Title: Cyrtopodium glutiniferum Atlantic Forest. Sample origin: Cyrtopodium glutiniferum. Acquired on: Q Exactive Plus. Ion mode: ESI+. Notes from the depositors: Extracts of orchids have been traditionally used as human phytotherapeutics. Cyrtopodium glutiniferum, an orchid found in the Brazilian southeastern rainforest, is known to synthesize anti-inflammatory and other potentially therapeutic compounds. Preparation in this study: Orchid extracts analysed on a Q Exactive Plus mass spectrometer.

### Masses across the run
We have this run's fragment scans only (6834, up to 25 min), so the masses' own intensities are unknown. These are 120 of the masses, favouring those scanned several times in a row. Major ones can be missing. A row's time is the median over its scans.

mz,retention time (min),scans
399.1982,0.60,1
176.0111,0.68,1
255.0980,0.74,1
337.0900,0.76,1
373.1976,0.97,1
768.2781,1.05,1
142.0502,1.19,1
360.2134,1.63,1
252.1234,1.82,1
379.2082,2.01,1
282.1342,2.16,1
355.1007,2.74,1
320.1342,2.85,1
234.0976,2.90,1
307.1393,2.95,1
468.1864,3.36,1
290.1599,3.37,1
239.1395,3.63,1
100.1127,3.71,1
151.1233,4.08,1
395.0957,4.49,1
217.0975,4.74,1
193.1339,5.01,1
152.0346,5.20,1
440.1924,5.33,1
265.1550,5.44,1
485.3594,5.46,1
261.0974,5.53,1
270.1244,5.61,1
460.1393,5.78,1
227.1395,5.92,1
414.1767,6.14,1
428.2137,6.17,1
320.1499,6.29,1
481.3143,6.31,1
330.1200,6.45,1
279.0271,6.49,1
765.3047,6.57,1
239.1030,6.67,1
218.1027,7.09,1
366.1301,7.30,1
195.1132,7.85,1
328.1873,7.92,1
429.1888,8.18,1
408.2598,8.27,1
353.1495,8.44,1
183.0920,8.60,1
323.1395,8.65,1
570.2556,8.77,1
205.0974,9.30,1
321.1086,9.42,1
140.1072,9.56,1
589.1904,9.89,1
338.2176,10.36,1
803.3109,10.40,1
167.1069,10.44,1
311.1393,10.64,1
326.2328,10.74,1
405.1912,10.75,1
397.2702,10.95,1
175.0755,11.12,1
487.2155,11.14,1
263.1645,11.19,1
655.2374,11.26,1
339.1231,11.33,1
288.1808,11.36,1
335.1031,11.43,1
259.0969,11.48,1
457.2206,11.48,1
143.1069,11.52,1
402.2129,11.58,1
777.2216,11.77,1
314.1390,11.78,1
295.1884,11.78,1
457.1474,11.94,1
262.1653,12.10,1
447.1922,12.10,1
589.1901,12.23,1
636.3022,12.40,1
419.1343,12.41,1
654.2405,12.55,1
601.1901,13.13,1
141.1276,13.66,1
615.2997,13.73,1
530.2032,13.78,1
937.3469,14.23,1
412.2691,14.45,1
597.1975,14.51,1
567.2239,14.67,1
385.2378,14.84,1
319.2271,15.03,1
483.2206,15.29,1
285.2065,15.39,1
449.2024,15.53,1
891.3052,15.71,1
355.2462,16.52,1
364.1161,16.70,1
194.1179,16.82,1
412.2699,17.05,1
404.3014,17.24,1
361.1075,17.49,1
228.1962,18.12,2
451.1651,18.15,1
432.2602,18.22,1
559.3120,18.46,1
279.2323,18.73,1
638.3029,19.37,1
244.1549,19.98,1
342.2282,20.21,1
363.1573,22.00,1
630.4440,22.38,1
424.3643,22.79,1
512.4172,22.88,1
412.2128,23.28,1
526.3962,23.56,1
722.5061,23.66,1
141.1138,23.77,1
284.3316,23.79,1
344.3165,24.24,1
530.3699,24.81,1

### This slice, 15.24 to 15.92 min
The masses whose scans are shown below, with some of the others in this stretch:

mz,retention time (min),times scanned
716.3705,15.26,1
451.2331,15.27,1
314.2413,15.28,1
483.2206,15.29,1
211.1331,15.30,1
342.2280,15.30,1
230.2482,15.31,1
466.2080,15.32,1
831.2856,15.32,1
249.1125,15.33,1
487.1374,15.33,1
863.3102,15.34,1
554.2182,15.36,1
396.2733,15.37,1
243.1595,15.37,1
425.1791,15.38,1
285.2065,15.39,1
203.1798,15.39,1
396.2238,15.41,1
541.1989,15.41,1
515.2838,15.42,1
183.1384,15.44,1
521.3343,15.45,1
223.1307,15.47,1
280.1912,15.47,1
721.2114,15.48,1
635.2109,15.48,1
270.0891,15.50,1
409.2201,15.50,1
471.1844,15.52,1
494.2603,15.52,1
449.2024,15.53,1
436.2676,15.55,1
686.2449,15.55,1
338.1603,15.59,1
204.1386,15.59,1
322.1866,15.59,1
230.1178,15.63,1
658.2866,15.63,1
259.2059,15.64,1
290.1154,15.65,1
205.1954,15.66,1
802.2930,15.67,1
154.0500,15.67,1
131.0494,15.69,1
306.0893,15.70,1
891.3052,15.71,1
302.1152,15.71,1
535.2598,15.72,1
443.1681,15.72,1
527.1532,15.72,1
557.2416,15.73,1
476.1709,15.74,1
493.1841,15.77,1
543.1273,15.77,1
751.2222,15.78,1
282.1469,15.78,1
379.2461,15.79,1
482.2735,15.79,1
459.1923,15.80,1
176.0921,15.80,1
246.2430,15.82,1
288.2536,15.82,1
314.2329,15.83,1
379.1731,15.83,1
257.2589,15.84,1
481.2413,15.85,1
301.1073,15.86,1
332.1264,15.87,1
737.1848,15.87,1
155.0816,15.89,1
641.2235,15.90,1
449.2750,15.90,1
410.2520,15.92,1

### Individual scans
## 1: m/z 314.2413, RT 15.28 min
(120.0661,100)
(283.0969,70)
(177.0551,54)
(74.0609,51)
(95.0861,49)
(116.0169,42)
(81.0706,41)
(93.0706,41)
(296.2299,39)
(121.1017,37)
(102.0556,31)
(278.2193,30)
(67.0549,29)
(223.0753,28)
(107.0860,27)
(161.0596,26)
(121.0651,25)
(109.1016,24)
Small ions: 120.0661 C4H10NO3+, 109.1016 C8H13+, 107.0860 C8H11+, 102.0556 C4H8NO2+, 95.0861 C7H11+, 93.0706 C7H9+, 81.0706 C6H9+, 74.0609 C3H8NO+, 67.0549 C5H7+.

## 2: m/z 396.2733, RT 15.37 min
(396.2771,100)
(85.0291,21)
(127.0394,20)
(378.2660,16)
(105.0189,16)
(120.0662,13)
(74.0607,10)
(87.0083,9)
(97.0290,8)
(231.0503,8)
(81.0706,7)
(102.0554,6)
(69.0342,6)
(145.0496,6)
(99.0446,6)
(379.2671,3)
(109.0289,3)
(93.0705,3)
Tentative composition C22H38NO5+.
Peaks:
69.0342 C4H5O+
74.0607 C3H8NO+
81.0706 C6H9+
85.0291 C4H5O2+
87.0083 C3H3O3+
93.0705 C7H9+
97.0290 C5H5O2+
99.0446 C5H7O2+
102.0554 C4H8NO2+
105.0189 C3H5O4+
109.0289 C6H5O2+
120.0662 C4H10NO3+
127.0394 C6H7O3+
145.0496 C6H9O4+
378.2660 C22H36NO4+ (H2O lost)
396.2771 C22H38NO5+ precursor

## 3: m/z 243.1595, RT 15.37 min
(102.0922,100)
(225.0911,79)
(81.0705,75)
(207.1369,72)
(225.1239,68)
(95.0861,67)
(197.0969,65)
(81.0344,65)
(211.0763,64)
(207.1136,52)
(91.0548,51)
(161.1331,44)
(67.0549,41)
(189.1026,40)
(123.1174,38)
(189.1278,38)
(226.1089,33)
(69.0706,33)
C13H23O4+; most likely C13H22O4 as [M+H]+. No structure assigned.

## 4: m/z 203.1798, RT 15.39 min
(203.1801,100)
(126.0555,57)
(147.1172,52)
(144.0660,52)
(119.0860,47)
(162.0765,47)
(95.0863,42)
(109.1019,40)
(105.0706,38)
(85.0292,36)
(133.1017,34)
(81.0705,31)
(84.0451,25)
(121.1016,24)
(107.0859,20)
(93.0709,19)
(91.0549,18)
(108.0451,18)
The ion is C15H23+.
Peaks:
81.0705 C6H9+
91.0549 C7H7+
93.0709 C7H9+
95.0863 C7H11+
105.0706 C8H9+ (C7H14 lost)
107.0859 C8H11+ (C7H12 lost)
109.1019 C8H13+ (C7H10 lost)
119.0860 C9H11+ (C6H12 lost)
121.1016 C9H13+ (C6H10 lost)
133.1017 C10H13+ (C5H10 lost)
147.1172 C11H15+ (C4H8 lost)
203.1801 C15H23+ precursor

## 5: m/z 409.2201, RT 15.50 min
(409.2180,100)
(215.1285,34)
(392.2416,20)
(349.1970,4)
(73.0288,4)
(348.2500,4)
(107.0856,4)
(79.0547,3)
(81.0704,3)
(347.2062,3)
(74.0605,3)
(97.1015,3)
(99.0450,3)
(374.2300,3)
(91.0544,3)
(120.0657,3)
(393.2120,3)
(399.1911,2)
Small ions: 120.0657 C4H10NO3+, 107.0856 C8H11+, 99.0450 C5H7O2+, 97.1015 C7H13+, 91.0544 C7H7+, 81.0704 C6H9+, 79.0547 C6H7+, 74.0605 C3H8NO+, 73.0288 C3H5O2+.

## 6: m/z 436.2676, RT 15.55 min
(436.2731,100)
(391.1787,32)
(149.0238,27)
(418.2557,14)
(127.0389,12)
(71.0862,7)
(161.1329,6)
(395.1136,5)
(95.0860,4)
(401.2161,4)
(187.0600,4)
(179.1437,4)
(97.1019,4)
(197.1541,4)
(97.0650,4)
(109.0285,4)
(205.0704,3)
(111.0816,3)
Small ions: 161.1329 C12H17+, 109.0285 C6H5O2+, 97.1019 C7H13+, 97.0650 C6H9O+, 95.0860 C7H11+, 71.0862 C5H11+.

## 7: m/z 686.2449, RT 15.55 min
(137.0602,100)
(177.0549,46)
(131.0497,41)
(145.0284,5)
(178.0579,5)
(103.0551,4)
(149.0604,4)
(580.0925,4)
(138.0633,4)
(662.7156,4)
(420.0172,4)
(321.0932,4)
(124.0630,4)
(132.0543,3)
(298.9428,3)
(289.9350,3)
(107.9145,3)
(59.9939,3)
Tentative composition C34H40NO14+.
Peaks:
103.0551 C8H7+
131.0497 C9H7O+
137.0602 C8H9O2+
145.0284 C9H5O2+
149.0604 C9H9O2+
177.0549 C10H9O3+
Candidates for C34H36O14 [M+NH4]+, with the chance of each:
COc1cc(C=CC(=O)CC(=O)C=Cc2ccc(OC3OC(COC(C)=O)C(OC(C)=O)C(OC(C)=O)C3OC(C)=O)cc2)ccc1O 0.14
other 0.86

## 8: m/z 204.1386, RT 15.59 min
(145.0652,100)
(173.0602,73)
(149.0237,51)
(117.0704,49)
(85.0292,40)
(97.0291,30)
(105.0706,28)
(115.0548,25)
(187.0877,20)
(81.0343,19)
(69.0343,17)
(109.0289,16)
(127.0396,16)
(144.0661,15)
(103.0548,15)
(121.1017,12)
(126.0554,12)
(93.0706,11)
The ion is C13H18NO+.
Peaks:
69.0343 C4H5O+
81.0343 C5H5O+
93.0706 C7H9+
103.0548 C8H7+
105.0706 C8H9+ (C5H9NO lost)
115.0548 C9H7+ (C4H11NO lost)
117.0704 C9H9+ (C4H9NO lost)
121.1017 C9H13+ (C4H5NO lost)
145.0652 C10H9O+ (C3H9N lost)

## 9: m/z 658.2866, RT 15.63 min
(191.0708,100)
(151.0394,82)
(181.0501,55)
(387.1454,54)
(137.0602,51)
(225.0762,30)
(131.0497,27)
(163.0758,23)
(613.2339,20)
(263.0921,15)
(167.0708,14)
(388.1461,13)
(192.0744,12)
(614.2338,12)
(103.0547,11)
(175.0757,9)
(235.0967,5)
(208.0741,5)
C34H44NO12+; most likely C34H40O12 as [M+NH4]+. No structure assigned.
Peaks:
103.0547 C8H7+
131.0497 C9H7O+
137.0602 C8H9O2+
151.0394 C8H7O3+
163.0758 C10H11O2+
167.0708 C9H11O3+
175.0757 C11H11O2+
181.0501 C9H9O4+
191.0708 C11H11O3+
225.0762 C11H13O5+
235.0967 C13H15O4+
263.0921 C14H15O5+
387.1454 C21H23O7+

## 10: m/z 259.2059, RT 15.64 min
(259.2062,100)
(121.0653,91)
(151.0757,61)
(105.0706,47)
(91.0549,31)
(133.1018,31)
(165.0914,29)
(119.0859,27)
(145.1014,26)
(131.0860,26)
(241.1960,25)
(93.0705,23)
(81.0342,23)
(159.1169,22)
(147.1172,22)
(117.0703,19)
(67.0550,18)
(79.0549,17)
The ion is C18H27O+.
Peaks:
67.0550 C5H7+
79.0549 C6H7+
81.0342 C5H5O+
91.0549 C7H7+
93.0705 C7H9+
105.0706 C8H9+
117.0703 C9H9+
119.0859 C9H11+
121.0653 C8H9O+
131.0860 C10H11+
133.1018 C10H13+
145.1014 C11H13+
147.1172 C11H15+
159.1169 C12H15+
241.1960 C18H25+ (H2O lost)
259.2062 C18H27O+ precursor

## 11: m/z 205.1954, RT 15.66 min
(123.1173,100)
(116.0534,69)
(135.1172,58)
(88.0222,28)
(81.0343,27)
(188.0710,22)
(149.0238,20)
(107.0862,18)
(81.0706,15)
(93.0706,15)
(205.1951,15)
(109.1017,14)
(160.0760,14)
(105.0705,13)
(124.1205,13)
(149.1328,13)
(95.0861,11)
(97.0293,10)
The ion is C15H25+.
Peaks:
81.0706 C6H9+
93.0706 C7H9+
95.0861 C7H11+
105.0705 C8H9+
107.0862 C8H11+ (C7H14 lost)
109.1017 C8H13+ (C7H12 lost)
123.1173 C9H15+ (C6H10 lost)
135.1172 C10H15+ (C5H10 lost)
149.1328 C11H17+ (C4H8 lost)
205.1951 C15H25+ precursor

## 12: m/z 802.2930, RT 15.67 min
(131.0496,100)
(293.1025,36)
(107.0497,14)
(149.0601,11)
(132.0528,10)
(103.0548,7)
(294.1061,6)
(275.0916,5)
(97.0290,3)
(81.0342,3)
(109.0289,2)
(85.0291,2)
C39H48NO17+; most likely C39H44O17 as [M+NH4]+. No structure assigned.
Peaks:
103.0548 C8H7+
107.0497 C7H7O+
131.0496 C9H7O+
149.0601 C9H9O2+
293.1025 C15H17O6+

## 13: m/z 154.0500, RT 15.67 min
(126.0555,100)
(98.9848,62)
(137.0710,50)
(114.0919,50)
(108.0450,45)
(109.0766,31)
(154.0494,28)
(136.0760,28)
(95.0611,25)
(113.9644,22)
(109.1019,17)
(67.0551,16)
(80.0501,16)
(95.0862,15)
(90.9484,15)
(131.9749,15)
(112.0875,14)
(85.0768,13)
C7H8NO3+; most likely C7H7NO3 as [M+H]+. No structure assigned. Much of the strong signal is not assigned to this ion.

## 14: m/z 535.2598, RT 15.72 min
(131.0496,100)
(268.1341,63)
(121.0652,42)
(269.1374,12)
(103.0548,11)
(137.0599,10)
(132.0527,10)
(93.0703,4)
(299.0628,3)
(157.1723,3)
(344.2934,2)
The ion is C34H35N2O4+.
Peaks:
103.0548 C8H7+
121.0652 C8H9O+
131.0496 C9H7O+
137.0599 C8H9O2+
268.1341 C17H18NO2+

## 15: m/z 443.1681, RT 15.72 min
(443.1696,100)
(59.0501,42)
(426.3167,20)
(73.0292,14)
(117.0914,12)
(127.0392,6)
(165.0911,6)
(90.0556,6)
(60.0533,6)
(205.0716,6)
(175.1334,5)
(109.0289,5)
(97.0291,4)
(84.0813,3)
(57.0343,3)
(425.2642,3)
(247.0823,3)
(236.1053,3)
C22H28NaO8+; most likely C22H28O8 as [M+Na]+. No structure assigned. Likely class: Stilbenes. This ion alone may not settle the call.
Peaks:
57.0343 C3H5O+
59.0501 C3H7O+
73.0292 C3H5O2+
97.0291 C5H5O2+
109.0289 C6H5O2+
117.0914 C6H13O2+
127.0392 C6H7O3+
165.0911 C10H13O2+
175.1334 C9H19O3+
205.0716 C8H13O6+
247.0823 C10H15O7+
443.1696 C22H28NaO8+ precursor

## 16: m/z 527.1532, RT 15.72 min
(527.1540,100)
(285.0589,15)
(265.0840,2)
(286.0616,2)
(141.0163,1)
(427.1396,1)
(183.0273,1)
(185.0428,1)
C25H28NaO11+; most likely C25H28O11 as [M+Na]+. No structure assigned. Likely class: Stilbenes.
Peaks:
141.0163 C4H6NaO4+
183.0273 C6H8NaO5+
185.0428 C6H10NaO5+
265.0840 C15H14NaO3+
285.0589 C10H14NaO8+
527.1540 C25H28NaO11+ precursor

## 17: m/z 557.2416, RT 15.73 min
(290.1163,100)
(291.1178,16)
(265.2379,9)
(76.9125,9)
The ion is C34H34N2NaO4+. This ion alone may not settle the call.
Peaks:
290.1163 C17H17NNaO2+

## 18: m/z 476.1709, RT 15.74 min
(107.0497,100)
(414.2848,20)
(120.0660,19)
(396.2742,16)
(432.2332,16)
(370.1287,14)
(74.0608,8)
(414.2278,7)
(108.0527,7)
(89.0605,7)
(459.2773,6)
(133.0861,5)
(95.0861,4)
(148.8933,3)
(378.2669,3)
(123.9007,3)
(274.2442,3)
Candidate ion formulas, none certain: C27H26NO7+ 0.21. Small ions: 120.0660 C4H10NO3+, 107.0497 C7H7O+, 89.0605 C4H9O2+, 74.0608 C3H8NO+.

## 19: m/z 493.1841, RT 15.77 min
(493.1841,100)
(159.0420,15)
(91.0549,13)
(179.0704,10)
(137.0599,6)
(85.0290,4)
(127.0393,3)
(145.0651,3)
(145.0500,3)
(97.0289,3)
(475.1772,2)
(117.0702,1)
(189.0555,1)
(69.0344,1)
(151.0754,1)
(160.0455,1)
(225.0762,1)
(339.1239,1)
Small ions: 145.0651 C10H9O+, 145.0500 C6H9O4+, 127.0393 C6H7O3+, 117.0702 C9H9+, 97.0289 C5H5O2+, 91.0549 C7H7+, 85.0290 C4H5O2+. Possible markers: 91.0549 (benzyl or tropylium).

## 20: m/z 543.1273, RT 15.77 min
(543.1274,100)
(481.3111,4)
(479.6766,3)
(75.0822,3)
Elutes with scan 16, and the two masses fit one molecule, C25H28O11, as [M+Na]+ there and [M+K]+ here. The ion is then C25H28KO11+.

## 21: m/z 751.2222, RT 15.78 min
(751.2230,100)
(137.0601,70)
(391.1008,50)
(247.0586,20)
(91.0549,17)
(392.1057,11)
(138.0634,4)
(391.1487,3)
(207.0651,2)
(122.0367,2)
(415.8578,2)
C36H40NaO16+; most likely C36H40O16 as [M+Na]+. No structure assigned.
Peaks:
91.0549 C7H7+
137.0601 C8H9O2+
247.0586 C11H12NaO5+
391.1008 C17H20NaO9+
751.2230 C36H40NaO16+ precursor

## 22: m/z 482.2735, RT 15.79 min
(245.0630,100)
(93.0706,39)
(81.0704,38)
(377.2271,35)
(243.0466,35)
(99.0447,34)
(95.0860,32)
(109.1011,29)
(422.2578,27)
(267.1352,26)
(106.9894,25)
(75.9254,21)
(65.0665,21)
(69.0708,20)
Tentative composition C23H41NNaO8+. This ion alone may not settle the call.

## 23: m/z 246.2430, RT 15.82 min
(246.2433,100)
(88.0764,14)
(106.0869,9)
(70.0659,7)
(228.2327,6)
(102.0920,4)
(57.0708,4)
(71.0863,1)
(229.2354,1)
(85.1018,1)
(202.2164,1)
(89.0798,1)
The ion is C14H32NO2+.
Peaks:
57.0708 C4H9+
71.0863 C5H11+
85.1018 C6H13+
228.2327 C14H30NO+ (H2O lost)
246.2433 C14H32NO2+ precursor

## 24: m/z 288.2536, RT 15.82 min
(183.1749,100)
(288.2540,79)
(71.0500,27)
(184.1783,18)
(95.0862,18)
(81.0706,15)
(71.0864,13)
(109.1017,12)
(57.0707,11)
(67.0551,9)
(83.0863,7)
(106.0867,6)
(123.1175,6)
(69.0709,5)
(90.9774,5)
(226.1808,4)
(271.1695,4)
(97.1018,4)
The ion is C16H34NO3+.
Peaks:
57.0707 C4H9+
67.0551 C5H7+
69.0709 C5H9+
71.0500 C4H7O+
71.0864 C5H11+
81.0706 C6H9+
83.0863 C6H11+
95.0862 C7H11+
106.0867 C4H12NO2+
109.1017 C8H13+
123.1175 C9H15+
183.1749 C12H23O+
226.1808 C13H24NO2+
288.2540 C16H34NO3+ precursor

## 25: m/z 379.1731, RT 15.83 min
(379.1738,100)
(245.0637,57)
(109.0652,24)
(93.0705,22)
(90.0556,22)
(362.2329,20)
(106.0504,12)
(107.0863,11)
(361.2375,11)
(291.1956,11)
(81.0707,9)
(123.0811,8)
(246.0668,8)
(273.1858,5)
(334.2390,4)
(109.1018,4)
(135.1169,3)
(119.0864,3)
C18H28NaO7+; most likely C18H28O7 as [M+Na]+. No structure assigned.
Peaks:
81.0707 C6H9+
93.0705 C7H9+
107.0863 C8H11+
109.0652 C7H9O+
109.1018 C8H13+
119.0864 C9H11+
123.0811 C8H11O+
135.1169 C10H15+
245.0637 C8H14NaO7+
379.1738 C18H28NaO7+ precursor

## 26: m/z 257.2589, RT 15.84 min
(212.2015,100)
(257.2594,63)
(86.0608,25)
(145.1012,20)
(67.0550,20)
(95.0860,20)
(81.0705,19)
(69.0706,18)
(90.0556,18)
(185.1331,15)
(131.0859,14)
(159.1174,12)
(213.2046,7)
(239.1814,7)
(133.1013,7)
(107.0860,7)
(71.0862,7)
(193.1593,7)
Candidate ion formulas, none certain: C15H33N2O+ 0.30. Neutral losses: C2H7N to 212.2015. Small ions: 86.0608 C4H8NO+, 71.0862 C5H11+, 69.0706 C5H9+.

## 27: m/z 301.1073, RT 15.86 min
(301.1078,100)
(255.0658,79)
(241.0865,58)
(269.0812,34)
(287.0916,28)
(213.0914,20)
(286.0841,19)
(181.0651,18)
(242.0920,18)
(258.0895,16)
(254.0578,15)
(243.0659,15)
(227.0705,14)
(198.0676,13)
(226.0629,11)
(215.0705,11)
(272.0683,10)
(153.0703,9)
The ion is C17H17O5+.
Peaks:
153.0703 C12H9+
181.0651 C13H9O+
198.0676 C13H10O2+•
213.0914 C14H13O2+ (C3H4O3 lost)
215.0705 C13H11O3+ (C4H6O2 lost)
226.0629 C14H10O3+•
227.0705 C14H11O3+ (C3H6O2 lost)
241.0865 C15H13O3+ (C2H4O2 lost)
243.0659 C14H11O4+ (C3H6O lost)
254.0578 C15H10O4+•
255.0658 C15H11O4+ (C2H6O lost)
258.0895 C15H14O4+•
286.0841 C16H14O5+•
301.1078 C17H17O5+ precursor

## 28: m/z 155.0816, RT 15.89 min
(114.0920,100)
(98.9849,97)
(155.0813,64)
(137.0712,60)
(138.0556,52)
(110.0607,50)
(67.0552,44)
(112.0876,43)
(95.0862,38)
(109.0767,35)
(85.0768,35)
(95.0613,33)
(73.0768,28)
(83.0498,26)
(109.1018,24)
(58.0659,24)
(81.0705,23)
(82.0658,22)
The ion is C7H11N2O2+.
Peaks:
58.0659 C3H8N+ (C4H3NO2 lost)
67.0552 C5H7+ (C2H4N2O2 lost)
73.0768 C3H9N2+ (C4H2O2 lost)
81.0705 C6H9+ (CH2N2O2 lost)
82.0658 C5H8N+ (C2H3NO2 lost)
83.0498 C5H7O+ (C2H4N2O lost)
85.0768 C4H9N2+ (C3H2O2 lost)
95.0613 C5H7N2+ (C2H4O2 lost)
109.0767 C6H9N2+ (CH2O2 lost)
110.0607 C6H8NO+ (CH3NO lost)
137.0712 C7H9N2O+ (H2O lost)
138.0556 C7H8NO2+ (NH3 lost)
155.0813 C7H11N2O2+ precursor

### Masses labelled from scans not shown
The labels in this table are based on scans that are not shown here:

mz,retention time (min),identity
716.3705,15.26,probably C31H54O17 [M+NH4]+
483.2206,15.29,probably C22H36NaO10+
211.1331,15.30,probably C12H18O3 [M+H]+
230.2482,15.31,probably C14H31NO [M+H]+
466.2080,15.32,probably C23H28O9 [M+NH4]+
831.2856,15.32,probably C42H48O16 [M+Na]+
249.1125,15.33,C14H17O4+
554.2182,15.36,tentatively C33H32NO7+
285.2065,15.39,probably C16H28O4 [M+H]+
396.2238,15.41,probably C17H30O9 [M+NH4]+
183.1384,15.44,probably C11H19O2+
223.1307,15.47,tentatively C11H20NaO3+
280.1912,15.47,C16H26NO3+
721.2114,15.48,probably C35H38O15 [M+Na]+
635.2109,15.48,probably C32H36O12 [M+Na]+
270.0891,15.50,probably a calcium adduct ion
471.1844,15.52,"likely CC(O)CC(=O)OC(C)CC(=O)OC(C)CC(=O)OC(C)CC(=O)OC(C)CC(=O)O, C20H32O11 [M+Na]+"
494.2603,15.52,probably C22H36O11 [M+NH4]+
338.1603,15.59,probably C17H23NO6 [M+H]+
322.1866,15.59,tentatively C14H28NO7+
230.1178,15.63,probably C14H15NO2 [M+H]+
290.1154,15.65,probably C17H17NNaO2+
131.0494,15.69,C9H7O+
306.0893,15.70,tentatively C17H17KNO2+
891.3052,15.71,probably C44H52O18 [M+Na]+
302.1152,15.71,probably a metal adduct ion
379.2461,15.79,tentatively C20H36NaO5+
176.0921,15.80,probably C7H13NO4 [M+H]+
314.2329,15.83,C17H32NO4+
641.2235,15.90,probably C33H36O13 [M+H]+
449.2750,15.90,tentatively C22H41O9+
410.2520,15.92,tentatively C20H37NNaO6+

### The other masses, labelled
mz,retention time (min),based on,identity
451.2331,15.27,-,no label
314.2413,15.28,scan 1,no label
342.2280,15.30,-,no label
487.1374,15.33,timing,probably [M+K]+ of the molecule that gives 466.2080 (C23H28O9)
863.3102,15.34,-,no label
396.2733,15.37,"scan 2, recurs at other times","tentatively C22H38NO5+ (perhaps background, or a peak's tail)"
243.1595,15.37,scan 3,probably C13H22O4 [M+H]+
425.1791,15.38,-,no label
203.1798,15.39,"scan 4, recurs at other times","C15H23+ (perhaps background, or a peak's tail)"
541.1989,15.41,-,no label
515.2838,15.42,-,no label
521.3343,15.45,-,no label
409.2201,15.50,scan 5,no label
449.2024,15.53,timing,probably [M+H]+ of the molecule that gives 471.1844 (C20H32O11)
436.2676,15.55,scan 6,no label
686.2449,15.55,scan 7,tentatively C34H40NO14+
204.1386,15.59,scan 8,C13H18NO+
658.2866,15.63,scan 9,probably C34H40O12 [M+NH4]+
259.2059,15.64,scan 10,C18H27O+
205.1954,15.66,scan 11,C15H25+
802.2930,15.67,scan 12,probably C39H44O17 [M+NH4]+
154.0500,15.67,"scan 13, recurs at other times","probably C7H7NO3 [M+H]+ (the spectrum may be mixed) (perhaps background, or a peak's tail)"
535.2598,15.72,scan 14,C34H35N2O4+
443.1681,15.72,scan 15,probably C22H28O8 [M+Na]+
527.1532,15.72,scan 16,probably C25H28O11 [M+Na]+
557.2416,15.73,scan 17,probably C34H34N2NaO4+
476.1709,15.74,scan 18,no label
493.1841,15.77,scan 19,no label
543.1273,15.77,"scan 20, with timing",probably [M+K]+ of the molecule that gives 527.1532 (C25H28O11)
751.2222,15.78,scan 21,probably C36H40O16 [M+Na]+
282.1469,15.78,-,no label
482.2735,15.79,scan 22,tentatively C23H41NNaO8+
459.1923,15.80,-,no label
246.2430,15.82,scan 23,C14H32NO2+
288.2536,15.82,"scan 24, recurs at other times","C16H34NO3+ (perhaps background, or a peak's tail)"
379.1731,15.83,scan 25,probably C18H28O7 [M+Na]+
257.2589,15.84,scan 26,no label
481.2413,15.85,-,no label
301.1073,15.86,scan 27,C17H17O5+
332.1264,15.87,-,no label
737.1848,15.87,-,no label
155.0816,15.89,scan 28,C7H11N2O2+

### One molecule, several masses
- At 15.32 min, 2 masses probably come from one molecule, C23H28O9: 466.2080 [M+NH4]+ and 487.1374 [M+K]+.
- At 15.52 min, 2 masses probably come from one molecule, likely CC(O)CC(=O)OC(C)CC(=O)OC(C)CC(=O)OC(C)CC(=O)OC(C)CC(=O)O (C20H32O11): 471.1844 [M+Na]+ and 449.2024 [M+H]+.
- At 15.72 min, 2 masses probably come from one molecule, C25H28O11: 527.1532 [M+Na]+ and 543.1273 [M+K]+.